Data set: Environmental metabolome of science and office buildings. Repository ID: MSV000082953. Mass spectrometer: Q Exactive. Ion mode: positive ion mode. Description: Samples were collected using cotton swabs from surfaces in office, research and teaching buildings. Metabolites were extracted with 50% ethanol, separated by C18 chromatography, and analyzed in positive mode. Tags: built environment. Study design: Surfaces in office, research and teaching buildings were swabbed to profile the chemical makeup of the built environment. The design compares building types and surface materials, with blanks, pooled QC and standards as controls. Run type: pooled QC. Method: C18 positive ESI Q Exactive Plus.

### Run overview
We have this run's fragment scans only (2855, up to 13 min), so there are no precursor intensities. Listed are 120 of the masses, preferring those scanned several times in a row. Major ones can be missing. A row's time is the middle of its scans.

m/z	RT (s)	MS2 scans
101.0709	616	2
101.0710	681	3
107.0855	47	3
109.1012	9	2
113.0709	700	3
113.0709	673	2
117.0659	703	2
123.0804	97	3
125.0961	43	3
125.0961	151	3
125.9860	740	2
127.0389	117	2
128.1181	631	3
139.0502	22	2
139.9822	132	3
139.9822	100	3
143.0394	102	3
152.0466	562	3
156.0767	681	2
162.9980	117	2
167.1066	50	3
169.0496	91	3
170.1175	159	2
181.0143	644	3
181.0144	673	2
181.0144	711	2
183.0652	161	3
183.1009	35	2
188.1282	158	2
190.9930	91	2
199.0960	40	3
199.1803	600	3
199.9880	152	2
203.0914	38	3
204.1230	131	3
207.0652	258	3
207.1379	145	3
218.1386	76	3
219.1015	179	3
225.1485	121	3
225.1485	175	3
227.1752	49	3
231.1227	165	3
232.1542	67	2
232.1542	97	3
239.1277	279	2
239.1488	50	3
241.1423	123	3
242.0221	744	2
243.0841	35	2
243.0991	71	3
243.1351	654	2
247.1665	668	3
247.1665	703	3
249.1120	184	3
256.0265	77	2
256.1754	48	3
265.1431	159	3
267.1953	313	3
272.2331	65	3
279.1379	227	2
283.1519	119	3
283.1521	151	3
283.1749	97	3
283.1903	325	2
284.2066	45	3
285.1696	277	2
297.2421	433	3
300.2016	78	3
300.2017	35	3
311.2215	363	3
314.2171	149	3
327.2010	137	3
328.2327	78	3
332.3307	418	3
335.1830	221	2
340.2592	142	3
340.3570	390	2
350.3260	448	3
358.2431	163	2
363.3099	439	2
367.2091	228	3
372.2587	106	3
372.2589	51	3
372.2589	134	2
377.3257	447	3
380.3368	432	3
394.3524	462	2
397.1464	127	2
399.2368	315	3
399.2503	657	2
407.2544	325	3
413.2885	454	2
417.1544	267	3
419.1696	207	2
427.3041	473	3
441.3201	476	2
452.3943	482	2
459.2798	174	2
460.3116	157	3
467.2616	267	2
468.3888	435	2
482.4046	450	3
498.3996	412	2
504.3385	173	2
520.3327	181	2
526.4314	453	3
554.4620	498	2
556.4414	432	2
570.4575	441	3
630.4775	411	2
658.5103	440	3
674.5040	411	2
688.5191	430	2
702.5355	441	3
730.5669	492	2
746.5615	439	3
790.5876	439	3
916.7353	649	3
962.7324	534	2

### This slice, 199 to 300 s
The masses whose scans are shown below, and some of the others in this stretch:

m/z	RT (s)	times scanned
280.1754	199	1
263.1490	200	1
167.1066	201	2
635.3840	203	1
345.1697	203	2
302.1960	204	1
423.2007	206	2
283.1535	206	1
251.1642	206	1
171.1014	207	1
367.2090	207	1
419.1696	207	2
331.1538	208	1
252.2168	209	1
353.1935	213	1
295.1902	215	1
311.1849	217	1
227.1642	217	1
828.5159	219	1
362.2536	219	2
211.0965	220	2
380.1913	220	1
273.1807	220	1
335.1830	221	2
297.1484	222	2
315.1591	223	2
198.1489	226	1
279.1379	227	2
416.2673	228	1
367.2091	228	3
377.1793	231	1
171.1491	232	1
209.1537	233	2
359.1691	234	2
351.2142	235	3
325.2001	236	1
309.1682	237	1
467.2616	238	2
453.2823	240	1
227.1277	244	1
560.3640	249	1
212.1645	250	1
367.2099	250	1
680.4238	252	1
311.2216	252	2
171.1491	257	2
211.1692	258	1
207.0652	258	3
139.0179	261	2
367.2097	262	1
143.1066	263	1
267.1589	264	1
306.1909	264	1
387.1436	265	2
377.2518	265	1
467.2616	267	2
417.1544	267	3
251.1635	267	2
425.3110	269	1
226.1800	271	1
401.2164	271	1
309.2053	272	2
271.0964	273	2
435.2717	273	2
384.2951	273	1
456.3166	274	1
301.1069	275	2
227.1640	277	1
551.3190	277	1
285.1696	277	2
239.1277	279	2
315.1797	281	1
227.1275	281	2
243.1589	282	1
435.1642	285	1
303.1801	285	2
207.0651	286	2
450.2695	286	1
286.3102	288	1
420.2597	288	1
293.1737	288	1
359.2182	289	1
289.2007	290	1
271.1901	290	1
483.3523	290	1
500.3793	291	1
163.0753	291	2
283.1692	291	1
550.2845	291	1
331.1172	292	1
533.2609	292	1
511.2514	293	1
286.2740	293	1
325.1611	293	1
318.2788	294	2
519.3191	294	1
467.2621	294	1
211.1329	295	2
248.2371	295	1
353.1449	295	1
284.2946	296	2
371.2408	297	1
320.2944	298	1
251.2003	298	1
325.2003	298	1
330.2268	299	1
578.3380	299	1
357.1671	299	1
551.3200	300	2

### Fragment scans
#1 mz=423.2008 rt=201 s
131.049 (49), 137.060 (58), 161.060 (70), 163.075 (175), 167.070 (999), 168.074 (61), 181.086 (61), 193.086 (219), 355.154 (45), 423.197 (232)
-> [M+H]+ of C22H30O8; best candidate, uncertain: 5,5'-Dimethoxysecoisolariciresinol, COc1cc(CC(CO)C(CO)Cc2cc(OC)c(O)c(OC)c2)cc(OC)c1O. Likely class: Dibenzylbutane lignans.
Ranked candidates for C22H30O8 [M+H]+:
5,5'-Dimethoxysecoisolariciresinol, COc1cc(CC(CO)C(CO)Cc2cc(OC)c(O)c(OC)c2)cc(OC)c1O, p=0.56
COc1cc(CC(O)C(O)CC(O)CCc2cc(OC)c(O)c(OC)c2)ccc1O, p=0.04
other, p=0.40
Assigned peaks:
m/z 131.049 C9H7O+
m/z 137.060 C8H9O2+
m/z 161.060 C10H9O2+
m/z 163.075 C10H11O2+
m/z 167.070 C9H11O3+
m/z 181.086 C10H13O3+
m/z 193.086 C11H13O3+
m/z 355.154 C21H23O5+
m/z 423.197 C22H31O8+ (precursor)

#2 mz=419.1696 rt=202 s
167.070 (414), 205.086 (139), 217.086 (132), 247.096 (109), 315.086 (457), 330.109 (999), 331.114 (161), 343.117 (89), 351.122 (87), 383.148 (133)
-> [M+H]+ of C22H26O8; probably syringaresinol, COc1cc(C2OCC3C(c4cc(OC)c(O)c(OC)c4)OCC23)cc(OC)c1O or a near isomer.
Ranked candidates for C22H26O8 [M+H]+:
syringaresinol, COc1cc(C2OCC3C(c4cc(OC)c(O)c(OC)c4)OCC23)cc(OC)c1O, p=0.43
other, p=0.57
Assigned peaks:
m/z 167.070 C9H11O3+
m/z 205.086 C12H13O3+
m/z 217.086 C13H13O3+
m/z 247.096 C14H15O4+ (C8H12O4 lost)
m/z 315.086 C17H15O6+ (C5H12O2 lost)
m/z 330.109 C18H18O6+•
m/z 343.117 C19H19O6+ (C3H8O2 lost)
m/z 351.122 C21H19O5+
m/z 383.148 C22H23O6+ (2 H2O lost)

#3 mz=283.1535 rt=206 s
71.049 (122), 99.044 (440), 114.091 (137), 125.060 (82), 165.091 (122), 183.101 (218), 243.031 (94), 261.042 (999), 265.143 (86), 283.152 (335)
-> Tentative composition C15H23O5+. A better scan would help confirm this.

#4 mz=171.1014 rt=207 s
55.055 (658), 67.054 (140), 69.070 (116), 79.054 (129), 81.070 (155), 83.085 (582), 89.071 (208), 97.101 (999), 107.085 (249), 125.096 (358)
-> Composition C9H15O3+; not identified further.
Assigned peaks:
m/z 55.055 C4H7+ (C5H8O3 lost)
m/z 67.054 C5H7+ (C4H8O3 lost)
m/z 69.070 C5H9+ (C4H6O3 lost)
m/z 79.054 C6H7+ (C3H8O3 lost)
m/z 81.070 C6H9+ (C3H6O3 lost)
m/z 83.085 C6H11+ (C3H4O3 lost)
m/z 97.101 C7H13+ (C2H2O3 lost)
m/z 107.085 C8H11+ (CH2O2 + H2O lost)
m/z 125.096 C8H13O+ (CH2O2 lost)

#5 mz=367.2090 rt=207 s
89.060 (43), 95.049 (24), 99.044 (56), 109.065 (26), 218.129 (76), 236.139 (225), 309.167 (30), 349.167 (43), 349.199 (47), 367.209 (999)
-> Composition C18H32NaO6+; not identified further.

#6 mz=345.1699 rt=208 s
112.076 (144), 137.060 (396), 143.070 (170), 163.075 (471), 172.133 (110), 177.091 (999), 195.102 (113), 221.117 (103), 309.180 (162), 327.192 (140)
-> Likely formula C20H24O5 ([M+H]+, ion C20H25O5+).
Assigned peaks:
m/z 137.060 C8H9O2+
m/z 143.070 C7H11O3+
m/z 163.075 C10H11O2+ (C10H14O3 lost)
m/z 177.091 C11H13O2+ (C9H12O3 lost)
m/z 195.102 C11H15O3+ (C9H10O2 lost)
m/z 221.117 C13H17O3+ (C7H8O2 lost)

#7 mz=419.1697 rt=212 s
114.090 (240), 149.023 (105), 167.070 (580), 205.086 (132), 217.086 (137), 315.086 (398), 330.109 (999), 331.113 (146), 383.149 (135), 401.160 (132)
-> [M+H]+ of C22H26O8; probably syringaresinol, COc1cc(C2OCC3C(c4cc(OC)c(O)c(OC)c4)OCC23)cc(OC)c1O or a near isomer.
Ranked candidates for C22H26O8 [M+H]+:
syringaresinol, COc1cc(C2OCC3C(c4cc(OC)c(O)c(OC)c4)OCC23)cc(OC)c1O, p=0.41
other, p=0.59
Assigned peaks:
m/z 149.023 C8H5O3+
m/z 167.070 C9H11O3+
m/z 205.086 C12H13O3+
m/z 217.086 C13H13O3+
m/z 315.086 C17H15O6+ (C5H12O2 lost)
m/z 330.109 C18H18O6+•
m/z 383.149 C22H23O6+ (2 H2O lost)
m/z 401.160 C22H25O7+ (H2O lost)

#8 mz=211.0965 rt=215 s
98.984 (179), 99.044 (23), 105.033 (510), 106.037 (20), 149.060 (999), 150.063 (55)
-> [M+H]+ of C11H14O4, probably 2-(2-Hydroxyethoxy)ethyl benzoate, O=C(OCCOCCO)c1ccccc1. Likely class: Benzene and substituted derivatives.
Ranked candidates for C11H14O4 [M+H]+:
2-(2-Hydroxyethoxy)ethyl benzoate, O=C(OCCOCCO)c1ccccc1, p=0.75
other, p=0.25
Assigned peaks:
m/z 105.033 C7H5O+ benzoyl
m/z 149.060 C9H9O2+ (C2H6O2 lost)

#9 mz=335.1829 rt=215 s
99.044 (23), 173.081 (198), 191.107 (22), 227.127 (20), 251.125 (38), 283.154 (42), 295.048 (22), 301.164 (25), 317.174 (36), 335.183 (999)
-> Likely formula C17H28O5 ([M+Na]+, ion C17H28NaO5+).
Assigned peaks:
m/z 99.044 C5H7O2+
m/z 173.081 C8H13O4+ (C9H15NaO lost)
m/z 191.107 C12H15O2+
m/z 227.127 C12H19O4+ (C5H9NaO lost)
m/z 251.125 C12H20NaO4+ (C5H8O lost)
m/z 283.154 C15H23O5+ (C2H5Na lost)
m/z 335.183 C17H28NaO5+ (precursor)

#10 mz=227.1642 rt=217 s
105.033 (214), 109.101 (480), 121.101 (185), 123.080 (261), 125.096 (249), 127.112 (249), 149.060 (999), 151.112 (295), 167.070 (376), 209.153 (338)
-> Likely formula C13H22O3 ([M+H]+, ion C13H23O3+).
Assigned peaks:
m/z 105.033 C7H5O+
m/z 109.101 C8H13+ (C5H10O3 lost)
m/z 121.101 C9H13+ (C4H10O3 lost)
m/z 123.080 C8H11O+ (C5H12O2 lost)
m/z 125.096 C8H13O+ (C5H10O2 lost)
m/z 127.112 C8H15O+ (C5H8O2 lost)
m/z 151.112 C10H15O+ (C3H8O2 lost)
m/z 209.153 C13H21O2+ (H2O lost)

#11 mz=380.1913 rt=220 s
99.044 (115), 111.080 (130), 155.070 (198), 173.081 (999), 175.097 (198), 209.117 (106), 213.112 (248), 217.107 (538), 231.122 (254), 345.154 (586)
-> Likely formula C16H26O9 ([M+NH4]+, ion C16H30NO9+).
Ranked candidates for C16H26O9 [M+NH4]+:
O=C(O)CCCCC(=O)OCCOCCOC(=O)CCCCC(=O)O, p=0.22
other, p=0.78
Assigned peaks:
m/z 99.044 C5H7O2+
m/z 111.080 C7H11O+
m/z 155.070 C8H11O3+
m/z 173.081 C8H13O4+
m/z 175.097 C8H15O4+
m/z 213.112 C11H17O4+ (C5H13NO5 lost)
m/z 217.107 C10H17O5+ (C6H13NO4 lost)
m/z 231.122 C11H19O5+ (C5H11NO4 lost)
m/z 345.154 C16H25O8+ (H2O + NH3 lost)

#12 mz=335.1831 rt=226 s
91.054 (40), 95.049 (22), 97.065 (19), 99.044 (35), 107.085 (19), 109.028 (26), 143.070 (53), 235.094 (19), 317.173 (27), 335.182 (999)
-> Likely formula C17H28O5 ([M+Na]+, ion C17H28NaO5+).
Assigned peaks:
m/z 91.054 C7H7+
m/z 95.049 C6H7O+
m/z 97.065 C6H9O+
m/z 99.044 C5H7O2+
m/z 107.085 C8H11+
m/z 109.028 C6H5O2+
m/z 143.070 C7H11O3+ (C10H17NaO2 lost)
m/z 235.094 C11H16NaO4+ (C6H12O lost)
m/z 335.182 C17H28NaO5+ (precursor)

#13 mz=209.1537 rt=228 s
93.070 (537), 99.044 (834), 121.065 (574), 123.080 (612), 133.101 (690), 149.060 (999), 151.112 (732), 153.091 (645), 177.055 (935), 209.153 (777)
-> Likely formula C13H20O2 ([M+H]+, ion C13H21O2+).
Assigned peaks:
m/z 93.070 C7H9+ (C6H12O2 lost)
m/z 99.044 C5H7O2+ (C8H14 lost)
m/z 121.065 C8H9O+ (C5H12O lost)
m/z 123.080 C8H11O+ (C5H10O lost)
m/z 133.101 C10H13+ (C3H8O2 lost)
m/z 151.112 C10H15O+ (C3H6O lost)
m/z 153.091 C9H13O2+ (C4H8 lost)
m/z 209.153 C13H21O2+ (precursor)

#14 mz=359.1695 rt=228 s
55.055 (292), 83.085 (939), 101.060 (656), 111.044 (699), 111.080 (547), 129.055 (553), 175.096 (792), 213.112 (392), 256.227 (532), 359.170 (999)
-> Tentative composition C17H27O8+.
Assigned peaks:
m/z 55.055 C4H7+
m/z 83.085 C6H11+
m/z 101.060 C5H9O2+
m/z 111.044 C6H7O2+
m/z 111.080 C7H11O+
m/z 129.055 C6H9O3+
m/z 175.096 C8H15O4+ (C9H12O4 lost)
m/z 213.112 C11H17O4+ (C6H10O4 lost)
m/z 359.170 C17H27O8+ (precursor)

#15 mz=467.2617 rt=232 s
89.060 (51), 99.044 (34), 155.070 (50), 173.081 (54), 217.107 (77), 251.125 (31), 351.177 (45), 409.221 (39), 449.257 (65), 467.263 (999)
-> Tentative composition C23H40NaO8+. A better scan would help confirm this.
Assigned peaks:
m/z 89.060 C4H9O2+
m/z 99.044 C5H7O2+
m/z 155.070 C8H11O3+
m/z 173.081 C8H13O4+
m/z 217.107 C10H17O5+
m/z 251.125 C12H20NaO4+
m/z 351.177 C17H28NaO6+ (C6H12O2 lost)
m/z 467.263 C23H40NaO8+ (precursor)

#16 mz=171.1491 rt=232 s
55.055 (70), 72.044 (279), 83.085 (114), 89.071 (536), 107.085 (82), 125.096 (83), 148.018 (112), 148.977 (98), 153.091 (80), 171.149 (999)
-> Likely formula C9H18N2O ([M+H]+, ion C9H19N2O+). A better scan would help confirm this.
Assigned peaks:
m/z 55.055 C4H7+ (C5H12N2O lost)
m/z 72.044 C3H6NO+ (C6H13N lost)
m/z 83.085 C6H11+ (C3H8N2O lost)
m/z 89.071 C3H9N2O+ (C6H10 lost)
m/z 107.085 C8H11+
m/z 125.096 C8H13O+ (CH6N2 lost)
m/z 171.149 C9H19N2O+ (precursor)

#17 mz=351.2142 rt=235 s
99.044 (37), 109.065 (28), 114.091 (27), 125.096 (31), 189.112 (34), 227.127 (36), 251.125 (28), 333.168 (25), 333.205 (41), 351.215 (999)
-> Likely formula C18H32O5 ([M+Na]+, ion C18H32NaO5+). A better scan would help confirm this.
Assigned peaks:
m/z 99.044 C5H7O2+
m/z 109.065 C7H9O+
m/z 125.096 C8H13O+
m/z 189.112 C9H17O4+ (C9H15NaO lost)
m/z 227.127 C12H19O4+ (C6H13NaO lost)
m/z 251.125 C12H20NaO4+ (C6H12O lost)
m/z 351.215 C18H32NaO5+ (precursor)

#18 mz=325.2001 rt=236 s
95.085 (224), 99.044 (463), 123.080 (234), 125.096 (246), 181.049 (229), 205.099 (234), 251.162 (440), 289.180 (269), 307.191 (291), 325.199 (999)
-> Tentative composition C18H29O5+.
Assigned peaks:
m/z 95.085 C7H11+
m/z 99.044 C5H7O2+
m/z 123.080 C8H11O+
m/z 125.096 C8H13O+
m/z 181.049 C9H9O4+ (C9H20O lost)
m/z 289.180 C18H25O3+ (2 H2O lost)
m/z 307.191 C18H27O4+ (H2O lost)
m/z 325.199 C18H29O5+ (precursor)

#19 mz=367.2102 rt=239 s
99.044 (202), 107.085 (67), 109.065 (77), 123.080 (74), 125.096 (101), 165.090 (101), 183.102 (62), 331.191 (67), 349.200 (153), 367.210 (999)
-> Likely formula C20H30O6 ([M+H]+, ion C20H31O6+). A better scan would help confirm this.
Assigned peaks:
m/z 99.044 C5H7O2+
m/z 107.085 C8H11+
m/z 109.065 C7H9O+
m/z 123.080 C8H11O+
m/z 125.096 C8H13O+
m/z 183.102 C10H15O3+ (C10H16O3 lost)
m/z 331.191 C20H27O4+ (2 H2O lost)
m/z 349.200 C20H29O5+ (H2O lost)
m/z 367.210 C20H31O6+ (precursor)

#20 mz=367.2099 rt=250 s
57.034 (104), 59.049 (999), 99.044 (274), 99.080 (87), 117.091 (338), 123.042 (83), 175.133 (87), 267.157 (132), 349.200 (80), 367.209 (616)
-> Tentative composition C18H32NaO6+. A better scan would help confirm this.
Assigned peaks:
m/z 57.034 C3H5O+
m/z 59.049 C3H7O+
m/z 99.044 C5H7O2+
m/z 99.080 C6H11O+
m/z 117.091 C6H13O2+
m/z 123.042 C5H8NaO2+
m/z 175.133 C9H19O3+ (C9H13NaO3 lost)
m/z 267.157 C13H24NaO4+ (C5H8O2 lost)
m/z 367.209 C18H32NaO6+ (precursor)

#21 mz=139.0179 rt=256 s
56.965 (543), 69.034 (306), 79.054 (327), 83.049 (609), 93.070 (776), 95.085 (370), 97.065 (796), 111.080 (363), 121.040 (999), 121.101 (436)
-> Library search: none. Formula: undetermined.

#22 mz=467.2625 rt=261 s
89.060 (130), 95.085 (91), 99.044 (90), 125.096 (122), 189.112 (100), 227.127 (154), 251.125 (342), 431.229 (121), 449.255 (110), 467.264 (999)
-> Likely formula C23H40O8 ([M+Na]+, ion C23H40NaO8+). A better scan would help confirm this.
Assigned peaks:
m/z 89.060 C4H9O2+
m/z 95.085 C7H11+
m/z 99.044 C5H7O2+
m/z 125.096 C8H13O+
m/z 189.112 C9H17O4+
m/z 227.127 C12H19O4+
m/z 251.125 C12H20NaO4+
m/z 467.264 C23H40NaO8+ (precursor)

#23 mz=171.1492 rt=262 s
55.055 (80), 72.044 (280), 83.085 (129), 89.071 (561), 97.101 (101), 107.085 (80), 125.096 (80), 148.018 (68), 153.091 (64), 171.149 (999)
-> Likely formula C9H18N2O ([M+H]+, ion C9H19N2O+). A better scan would help confirm this.
Assigned peaks:
m/z 55.055 C4H7+ (C5H12N2O lost)
m/z 72.044 C3H6NO+ (C6H13N lost)
m/z 83.085 C6H11+ (C3H8N2O lost)
m/z 89.071 C3H9N2O+ (C6H10 lost)
m/z 97.101 C7H13+ (C2H6N2O lost)
m/z 107.085 C8H11+
m/z 125.096 C8H13O+ (CH6N2 lost)
m/z 171.149 C9H19N2O+ (precursor)

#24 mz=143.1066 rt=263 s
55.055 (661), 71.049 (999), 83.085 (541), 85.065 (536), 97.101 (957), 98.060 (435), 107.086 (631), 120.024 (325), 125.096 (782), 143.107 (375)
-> Likely formula C8H14O2 ([M+H]+, ion C8H15O2+).
Assigned peaks:
m/z 55.055 C4H7+ (C4H8O2 lost)
m/z 71.049 C4H7O+ (C4H8O lost)
m/z 83.085 C6H11+ (C2H4O2 lost)
m/z 85.065 C5H9O+ (C3H6O lost)
m/z 97.101 C7H13+ (CH2O2 lost)
m/z 107.086 C8H11+ (2 H2O lost)
m/z 125.096 C8H13O+ (H2O lost)
m/z 143.107 C8H15O2+ (precursor)

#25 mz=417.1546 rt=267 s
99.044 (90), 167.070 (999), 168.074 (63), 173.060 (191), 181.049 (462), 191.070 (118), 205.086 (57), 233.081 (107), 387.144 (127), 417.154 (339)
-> [M+H-H2O]+ of C22H26O9; best candidate, uncertain: Ciwujiatone, COc1cc(C(=O)C2COC(c3cc(OC)c(O)c(OC)c3)C2CO)cc(OC)c1O. Likely class: Furanoid lignans.
Ranked candidates for C22H26O9 [M+H-H2O]+:
Ciwujiatone, COc1cc(C(=O)C2COC(c3cc(OC)c(O)c(OC)c3)C2CO)cc(OC)c1O, p=0.57
COc1cc(C2OCC3C2COC3(O)c2cc(OC)c(O)c(OC)c2)cc(OC)c1O (in silico), p=0.03
other, p=0.40
Assigned peaks:
m/z 99.044 C5H7O2+
m/z 167.070 C9H11O3+
m/z 173.060 C11H9O2+
m/z 181.049 C9H9O4+
m/z 191.070 C11H11O3+
m/z 205.086 C12H13O3+
m/z 233.081 C13H13O4+ (C9H12O4 lost)
m/z 387.144 C21H23O7+ (CH2O lost)
m/z 417.154 C22H25O8+ (precursor)

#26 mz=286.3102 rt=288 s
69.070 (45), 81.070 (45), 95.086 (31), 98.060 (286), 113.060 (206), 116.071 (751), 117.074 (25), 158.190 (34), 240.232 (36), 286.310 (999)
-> Composition C18H40NO+; not identified further. A better scan would help confirm this.

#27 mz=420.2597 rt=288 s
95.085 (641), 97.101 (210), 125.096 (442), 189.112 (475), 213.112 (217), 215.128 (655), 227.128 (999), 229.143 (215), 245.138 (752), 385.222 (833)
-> Tentative composition C20H38NO8+.
Assigned peaks:
m/z 95.085 C7H11+
m/z 97.101 C7H13+
m/z 125.096 C8H13O+
m/z 189.112 C9H17O4+
m/z 213.112 C11H17O4+
m/z 215.128 C11H19O4+
m/z 227.128 C12H19O4+ (C8H19NO4 lost)
m/z 229.143 C12H21O4+ (C8H17NO4 lost)
m/z 245.138 C12H21O5+ (C8H17NO3 lost)
m/z 385.222 C20H33O7+ (H2O + NH3 lost)

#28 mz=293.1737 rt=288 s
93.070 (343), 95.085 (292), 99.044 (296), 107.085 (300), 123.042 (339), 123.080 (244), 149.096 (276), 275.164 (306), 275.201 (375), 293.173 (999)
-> Composition C17H25O4+; not identified further. A better scan would help confirm this.
Assigned peaks:
m/z 93.070 C7H9+
m/z 95.085 C7H11+ (C10H14O4 lost)
m/z 99.044 C5H7O2+ (C12H18O2 lost)
m/z 107.085 C8H11+ (C9H14O4 lost)
m/z 123.080 C8H11O+ (C9H14O3 lost)
m/z 149.096 C10H13O+ (C7H12O3 lost)
m/z 275.164 C17H23O3+ (H2O lost)
m/z 293.173 C17H25O4+ (precursor)

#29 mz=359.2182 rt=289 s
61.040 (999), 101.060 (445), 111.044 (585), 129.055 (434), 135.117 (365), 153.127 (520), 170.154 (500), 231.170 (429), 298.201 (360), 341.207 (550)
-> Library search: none. Tentative formulas, best first: C17H31N2O6+ 0.83. Top candidate: [M+H]+ of C17H30N2O6. If C17H31N2O6+: fragments: 341.207 C17H29N2O5+, 298.201 C16H28NO4+, 231.170 C11H23N2O3+, 170.154 C10H20NO+, 153.127 C10H17O+, 135.117 C10H15+, 129.055 C6H9O3+, 111.044 C6H7O2+, 101.060 C5H9O2+. Losses from the precursor: H2O to 341.207.

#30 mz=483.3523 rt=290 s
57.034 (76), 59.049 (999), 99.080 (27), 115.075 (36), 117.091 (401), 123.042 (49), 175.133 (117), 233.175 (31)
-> Neutral formula C24H50O9 ([M+H]+); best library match PPG (8), SMILES CC(O)COC(C)COC(C)COC(C)COC(C)COC(C)COC(C)COC(C)CO.
Assigned peaks:
m/z 57.034 C3H5O+
m/z 59.049 C3H7O+
m/z 99.080 C6H11O+
m/z 115.075 C6H11O2+
m/z 117.091 C6H13O2+
m/z 175.133 C9H19O3+
m/z 233.175 C12H25O4+

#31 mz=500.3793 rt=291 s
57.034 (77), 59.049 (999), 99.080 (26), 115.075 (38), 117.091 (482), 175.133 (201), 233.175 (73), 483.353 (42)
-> Appears at about the same time as scan 30, and the two masses fit one molecule, C24H50O9, as [M+H]+ there and [M+NH4]+ here. [M+NH4]+ of C24H50O9, probably PPG (8), CC(O)COC(C)COC(C)COC(C)COC(C)COC(C)COC(C)COC(C)CO. Likely class: Organooxygen compounds.
Ranked candidates for C24H50O9 [M+NH4]+:
PPG (8), CC(O)COC(C)COC(C)COC(C)COC(C)COC(C)COC(C)COC(C)CO, p=0.72
CC(O)COC(C)COC(C)COC(C)COCC(C)OCC(C)OCC(C)OCC(C)O, p=0.06
other, p=0.22
Assigned peaks:
m/z 57.034 C3H5O+
m/z 59.049 C3H7O+
m/z 117.091 C6H13O2+
m/z 175.133 C9H19O3+
m/z 233.175 C12H25O4+
m/z 483.353 C24H51O9+ (NH3 lost)

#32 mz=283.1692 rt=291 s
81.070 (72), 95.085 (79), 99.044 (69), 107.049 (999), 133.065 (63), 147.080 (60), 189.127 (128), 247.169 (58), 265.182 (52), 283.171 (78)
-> Composition C19H23O2+; not identified further. A better scan would help confirm this.
Assigned peaks:
m/z 81.070 C6H9+
m/z 95.085 C7H11+ (C12H12O2 lost)
m/z 99.044 C5H7O2+ (C14H16 lost)
m/z 107.049 C7H7O+ (C12H16O lost)
m/z 133.065 C9H9O+ (C10H14O lost)
m/z 147.080 C10H11O+ (C9H12O lost)
m/z 189.127 C13H17O+ (C6H6O lost)
m/z 283.171 C19H23O2+ (precursor)

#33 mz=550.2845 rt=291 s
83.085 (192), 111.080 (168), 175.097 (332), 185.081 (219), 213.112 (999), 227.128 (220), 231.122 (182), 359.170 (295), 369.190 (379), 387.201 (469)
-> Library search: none. Tentative formulas, best first: C25H44NO12+ 0.58. Top candidate: [M+NH4]+ of C25H40O12. If C25H44NO12+: assigned ions: 387.201 C19H31O8+, 369.190 C19H29O7+, 359.170 C17H27O8+, 231.122 C11H19O5+, 227.128 C12H19O4+, 213.112 C11H17O4+, 185.081 C9H13O4+, 175.097 C8H15O4+, 111.080 C7H11O+, 83.085 C6H11+.

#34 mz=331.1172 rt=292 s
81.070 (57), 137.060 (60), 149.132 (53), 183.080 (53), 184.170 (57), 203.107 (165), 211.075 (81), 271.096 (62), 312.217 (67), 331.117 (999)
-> Tentative composition C18H19O6+.
Assigned peaks:
m/z 81.070 C6H9+
m/z 137.060 C8H9O2+ (C10H10O4 lost)
m/z 183.080 C13H11O+ (C5H8O5 lost)
m/z 203.107 C13H15O2+ (C5H4O4 lost)
m/z 211.075 C14H11O2+ (C4H8O4 lost)
m/z 271.096 C16H15O4+ (C2H4O2 lost)
m/z 331.117 C18H19O6+ (precursor)

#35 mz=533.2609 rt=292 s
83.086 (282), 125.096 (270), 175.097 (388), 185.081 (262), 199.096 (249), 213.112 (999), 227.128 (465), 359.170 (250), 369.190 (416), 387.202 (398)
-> Tentative composition C25H41O12+.
Assigned peaks:
m/z 83.086 C6H11+
m/z 125.096 C8H13O+
m/z 175.097 C8H15O4+
m/z 185.081 C9H13O4+
m/z 199.096 C10H15O4+
m/z 213.112 C11H17O4+
m/z 227.128 C12H19O4+
m/z 359.170 C17H27O8+ (C8H14O4 lost)
m/z 369.190 C19H29O7+ (C6H12O5 lost)
m/z 387.202 C19H31O8+ (C6H10O4 lost)

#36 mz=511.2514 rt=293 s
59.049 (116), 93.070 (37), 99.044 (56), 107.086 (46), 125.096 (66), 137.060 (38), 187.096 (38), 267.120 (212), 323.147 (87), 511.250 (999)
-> Tentative composition C24H40NaO10+.
Assigned peaks:
m/z 59.049 C3H7O+
m/z 93.070 C7H9+
m/z 99.044 C5H7O2+
m/z 107.086 C8H11+
m/z 125.096 C8H13O+
m/z 137.060 C8H9O2+
m/z 187.096 C9H15O4+
m/z 267.120 C12H20NaO5+
m/z 323.147 C15H24NaO6+ (C9H16O4 lost)
m/z 511.250 C24H40NaO10+ (precursor)

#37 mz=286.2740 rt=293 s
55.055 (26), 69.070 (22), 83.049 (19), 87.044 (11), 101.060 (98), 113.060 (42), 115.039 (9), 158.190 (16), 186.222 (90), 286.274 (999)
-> Likely formula C17H36NO2 ([M]+, ion C17H36NO2+).
Ranked candidates for C17H36NO2 [M]+:
CCCCCCCCCC[N+](C)(C)CCCCC(=O)O (in silico), p=0.19
other, p=0.81
Assigned peaks:
m/z 55.055 C4H7+
m/z 69.070 C5H9+
m/z 83.049 C5H7O+
m/z 87.044 C4H7O2+ (C13H29N lost)
m/z 101.060 C5H9O2+ (C12H27N lost)
m/z 113.060 C6H9O2+
m/z 158.190 C10H24N+ (C7H12O2 lost)
m/z 186.222 C12H28N+ (C5H8O2 lost)
m/z 286.274 C17H36NO2+ (precursor)

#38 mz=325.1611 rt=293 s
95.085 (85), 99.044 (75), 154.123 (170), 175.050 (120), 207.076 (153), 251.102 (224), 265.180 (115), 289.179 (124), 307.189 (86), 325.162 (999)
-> Tentative composition C15H26NaO6+. This ion alone may not settle the call.
Assigned peaks:
m/z 95.085 C7H11+
m/z 99.044 C5H7O2+
m/z 325.162 C15H26NaO6+ (precursor)

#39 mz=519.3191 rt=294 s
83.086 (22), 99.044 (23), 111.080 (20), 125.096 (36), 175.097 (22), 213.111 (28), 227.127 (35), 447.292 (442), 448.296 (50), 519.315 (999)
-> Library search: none. Formula: undetermined. By mass alone: 125.096 C8H13O+, 99.044 C5H7O2+.

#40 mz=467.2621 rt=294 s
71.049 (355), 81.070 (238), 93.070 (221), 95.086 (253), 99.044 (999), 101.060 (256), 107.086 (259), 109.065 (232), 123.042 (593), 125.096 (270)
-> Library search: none. Formula: undetermined. By mass alone: 125.096 C8H13O+, 109.065 C7H9O+, 107.086 C8H11+, 101.060 C5H9O2+, 99.044 C5H7O2+, 95.086 C7H11+, 93.070 C7H9+, 81.070 C6H9+, 71.049 C4H7O+.

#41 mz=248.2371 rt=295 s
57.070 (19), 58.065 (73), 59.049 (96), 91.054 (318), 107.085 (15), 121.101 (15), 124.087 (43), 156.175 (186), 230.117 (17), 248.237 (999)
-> [M]+ of C17H30N, probably Benzyl-dimethyl-octylammonium, CCCCCCCC[N+](C)(C)Cc1ccccc1.
Ranked candidates for C17H30N [M]+:
Benzyl-dimethyl-octylammonium, CCCCCCCC[N+](C)(C)Cc1ccccc1, p=0.77
other, p=0.23
Assigned peaks:
m/z 57.070 C4H9+ (C13H21N lost)
m/z 58.065 C3H8N+ dimethyliminium
m/z 91.054 C7H7+ benzyl/tropylium
m/z 107.085 C8H11+ (C9H19N lost)
m/z 121.101 C9H13+ (C8H17N lost)
m/z 156.175 C10H22N+ (C7H8 lost)
m/z 248.237 C17H30N+ (precursor)

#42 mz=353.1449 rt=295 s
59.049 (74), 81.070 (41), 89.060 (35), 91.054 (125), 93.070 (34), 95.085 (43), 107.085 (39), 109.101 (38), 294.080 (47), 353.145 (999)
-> Composition C25H22P+; not identified further. A better scan would help confirm this.

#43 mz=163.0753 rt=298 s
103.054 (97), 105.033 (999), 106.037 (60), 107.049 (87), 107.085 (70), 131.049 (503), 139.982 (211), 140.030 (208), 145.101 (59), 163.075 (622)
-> Composition C10H11O2+; not identified further. Possibly formed in the source.
Assigned peaks:
m/z 103.054 C8H7+ (C2H4O2 lost)
m/z 105.033 C7H5O+ (C3H6O lost)
m/z 107.049 C7H7O+ (C3H4O lost)
m/z 107.085 C8H11+ (C2O2 lost)
m/z 131.049 C9H7O+ (CH4O lost)
m/z 163.075 C10H11O2+ (precursor)

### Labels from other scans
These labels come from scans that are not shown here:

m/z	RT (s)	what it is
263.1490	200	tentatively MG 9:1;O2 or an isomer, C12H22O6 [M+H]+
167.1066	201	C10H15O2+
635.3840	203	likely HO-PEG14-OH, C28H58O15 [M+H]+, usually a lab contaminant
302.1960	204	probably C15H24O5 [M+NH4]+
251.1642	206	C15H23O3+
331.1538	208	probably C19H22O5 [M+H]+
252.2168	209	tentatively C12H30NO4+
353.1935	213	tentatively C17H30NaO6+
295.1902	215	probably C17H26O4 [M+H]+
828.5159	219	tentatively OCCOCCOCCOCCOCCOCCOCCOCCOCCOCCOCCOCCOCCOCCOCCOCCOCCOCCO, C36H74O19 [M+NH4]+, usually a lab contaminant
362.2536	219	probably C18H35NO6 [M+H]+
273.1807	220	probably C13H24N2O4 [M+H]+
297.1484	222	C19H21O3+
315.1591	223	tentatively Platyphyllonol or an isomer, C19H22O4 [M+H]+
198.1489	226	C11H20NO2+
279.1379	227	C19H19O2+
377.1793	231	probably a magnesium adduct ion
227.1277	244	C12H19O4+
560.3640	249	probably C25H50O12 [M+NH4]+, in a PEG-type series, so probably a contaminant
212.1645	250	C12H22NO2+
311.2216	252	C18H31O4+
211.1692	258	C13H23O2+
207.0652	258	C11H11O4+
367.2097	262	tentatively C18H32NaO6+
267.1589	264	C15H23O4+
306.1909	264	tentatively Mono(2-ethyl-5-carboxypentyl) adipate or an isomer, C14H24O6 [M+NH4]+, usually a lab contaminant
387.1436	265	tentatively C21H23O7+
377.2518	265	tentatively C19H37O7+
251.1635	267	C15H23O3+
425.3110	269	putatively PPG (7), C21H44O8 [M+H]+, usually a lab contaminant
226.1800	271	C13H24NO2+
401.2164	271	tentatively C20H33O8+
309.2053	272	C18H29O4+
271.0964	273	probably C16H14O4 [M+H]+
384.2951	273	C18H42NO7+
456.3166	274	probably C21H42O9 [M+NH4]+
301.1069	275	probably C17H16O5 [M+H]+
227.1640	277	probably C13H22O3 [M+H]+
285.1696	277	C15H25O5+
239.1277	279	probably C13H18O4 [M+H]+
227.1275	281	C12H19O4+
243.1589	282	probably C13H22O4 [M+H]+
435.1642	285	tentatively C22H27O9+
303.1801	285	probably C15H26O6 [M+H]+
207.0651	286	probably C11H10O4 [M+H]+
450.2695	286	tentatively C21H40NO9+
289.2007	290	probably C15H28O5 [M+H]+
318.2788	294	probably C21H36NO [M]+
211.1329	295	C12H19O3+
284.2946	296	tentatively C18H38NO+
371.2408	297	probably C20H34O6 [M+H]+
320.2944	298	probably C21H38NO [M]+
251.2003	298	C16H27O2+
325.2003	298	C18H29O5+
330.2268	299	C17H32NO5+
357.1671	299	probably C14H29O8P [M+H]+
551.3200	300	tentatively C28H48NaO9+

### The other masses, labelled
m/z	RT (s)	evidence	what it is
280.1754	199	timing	probably [M+NH4]+ of the molecule that gives 263.1490 (tentatively MG 9:1;O2 or an isomer)
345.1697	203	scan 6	probably C20H24O5 [M+H]+
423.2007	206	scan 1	tentatively 5,5'-Dimethoxysecoisolariciresinol, C22H30O8 [M+H]+
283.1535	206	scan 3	tentatively C15H23O5+
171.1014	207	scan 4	C9H15O3+
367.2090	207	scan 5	probably C18H32NaO6+
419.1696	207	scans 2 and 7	likely syringaresinol or an isomer, C22H26O8 [M+H]+
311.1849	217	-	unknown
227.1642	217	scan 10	probably C13H22O3 [M+H]+
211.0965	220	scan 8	likely 2-(2-Hydroxyethoxy)ethyl benzoate, C11H14O4 [M+H]+, usually a lab contaminant
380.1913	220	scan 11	probably C16H26O9 [M+NH4]+
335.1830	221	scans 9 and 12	probably C17H28O5 [M+Na]+
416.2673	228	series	probably a PEG-type polymer or detergent, one of a series with steps of C2H4O
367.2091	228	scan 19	probably C20H30O6 [M+H]+
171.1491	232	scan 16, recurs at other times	probably C9H18N2O [M+H]+ (perhaps background, or a peak's tail)
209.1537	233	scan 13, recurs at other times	probably C13H20O2 [M+H]+ (perhaps background, or a peak's tail)
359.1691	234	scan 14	tentatively C17H27O8+
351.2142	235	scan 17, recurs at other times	probably C18H32O5 [M+Na]+ (perhaps background, or a peak's tail)
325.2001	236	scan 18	tentatively C18H29O5+
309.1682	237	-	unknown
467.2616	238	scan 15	tentatively C23H40NaO8+
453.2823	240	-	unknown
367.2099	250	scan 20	tentatively C18H32NaO6+
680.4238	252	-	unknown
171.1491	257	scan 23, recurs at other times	probably C9H18N2O [M+H]+ (perhaps background, or a peak's tail)
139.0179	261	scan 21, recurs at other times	unknown (perhaps background, or a peak's tail)
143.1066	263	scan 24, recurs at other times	probably C8H14O2 [M+H]+ (perhaps background, or a peak's tail)
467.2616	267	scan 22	probably C23H40O8 [M+Na]+
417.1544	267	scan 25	tentatively Ciwujiatone, C22H26O9 [M+H-H2O]+
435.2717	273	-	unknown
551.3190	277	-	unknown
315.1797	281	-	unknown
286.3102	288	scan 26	probably C18H40NO+
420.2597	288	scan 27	tentatively C20H38NO8+
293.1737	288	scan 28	probably C17H25O4+
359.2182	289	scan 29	unknown
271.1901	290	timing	probably [M+H-H2O]+ of the molecule that gives 289.2007 (C15H28O5)
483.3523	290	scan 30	putatively PPG (8), C24H50O9 [M+H]+, usually a lab contaminant
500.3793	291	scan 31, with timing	probably [M+NH4]+ of the molecule that gives 483.3523 (putatively PPG (8)), usually a lab contaminant
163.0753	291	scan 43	C10H11O2+
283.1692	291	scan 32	probably C19H23O2+
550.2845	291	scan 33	unknown
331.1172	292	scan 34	tentatively C18H19O6+
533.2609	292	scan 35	tentatively C25H41O12+
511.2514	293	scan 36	tentatively C24H40NaO10+
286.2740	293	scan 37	probably C17H36NO2 [M]+
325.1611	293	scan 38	tentatively C15H26NaO6+
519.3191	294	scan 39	unknown
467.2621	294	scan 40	unknown
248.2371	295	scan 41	likely Benzyl-dimethyl-octylammonium, C17H30N [M]+, usually a lab contaminant
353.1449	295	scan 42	probably C25H22P+
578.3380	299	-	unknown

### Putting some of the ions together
- At 200 s, 2 masses probably come from one molecule, tentatively MG 9:1;O2 or an isomer (C12H22O6): 263.1490 [M+H]+ and 280.1754 [M+NH4]+.
- At 290 s, 2 masses probably come from one molecule, C15H28O5: 289.2007 [M+H]+ and 271.1901 [M+H-H2O]+.
- At 290 s, 2 masses probably come from one molecule, putatively PPG (8) (C24H50O9), usually a lab contaminant: 483.3523 [M+H]+ and 500.3793 [M+NH4]+.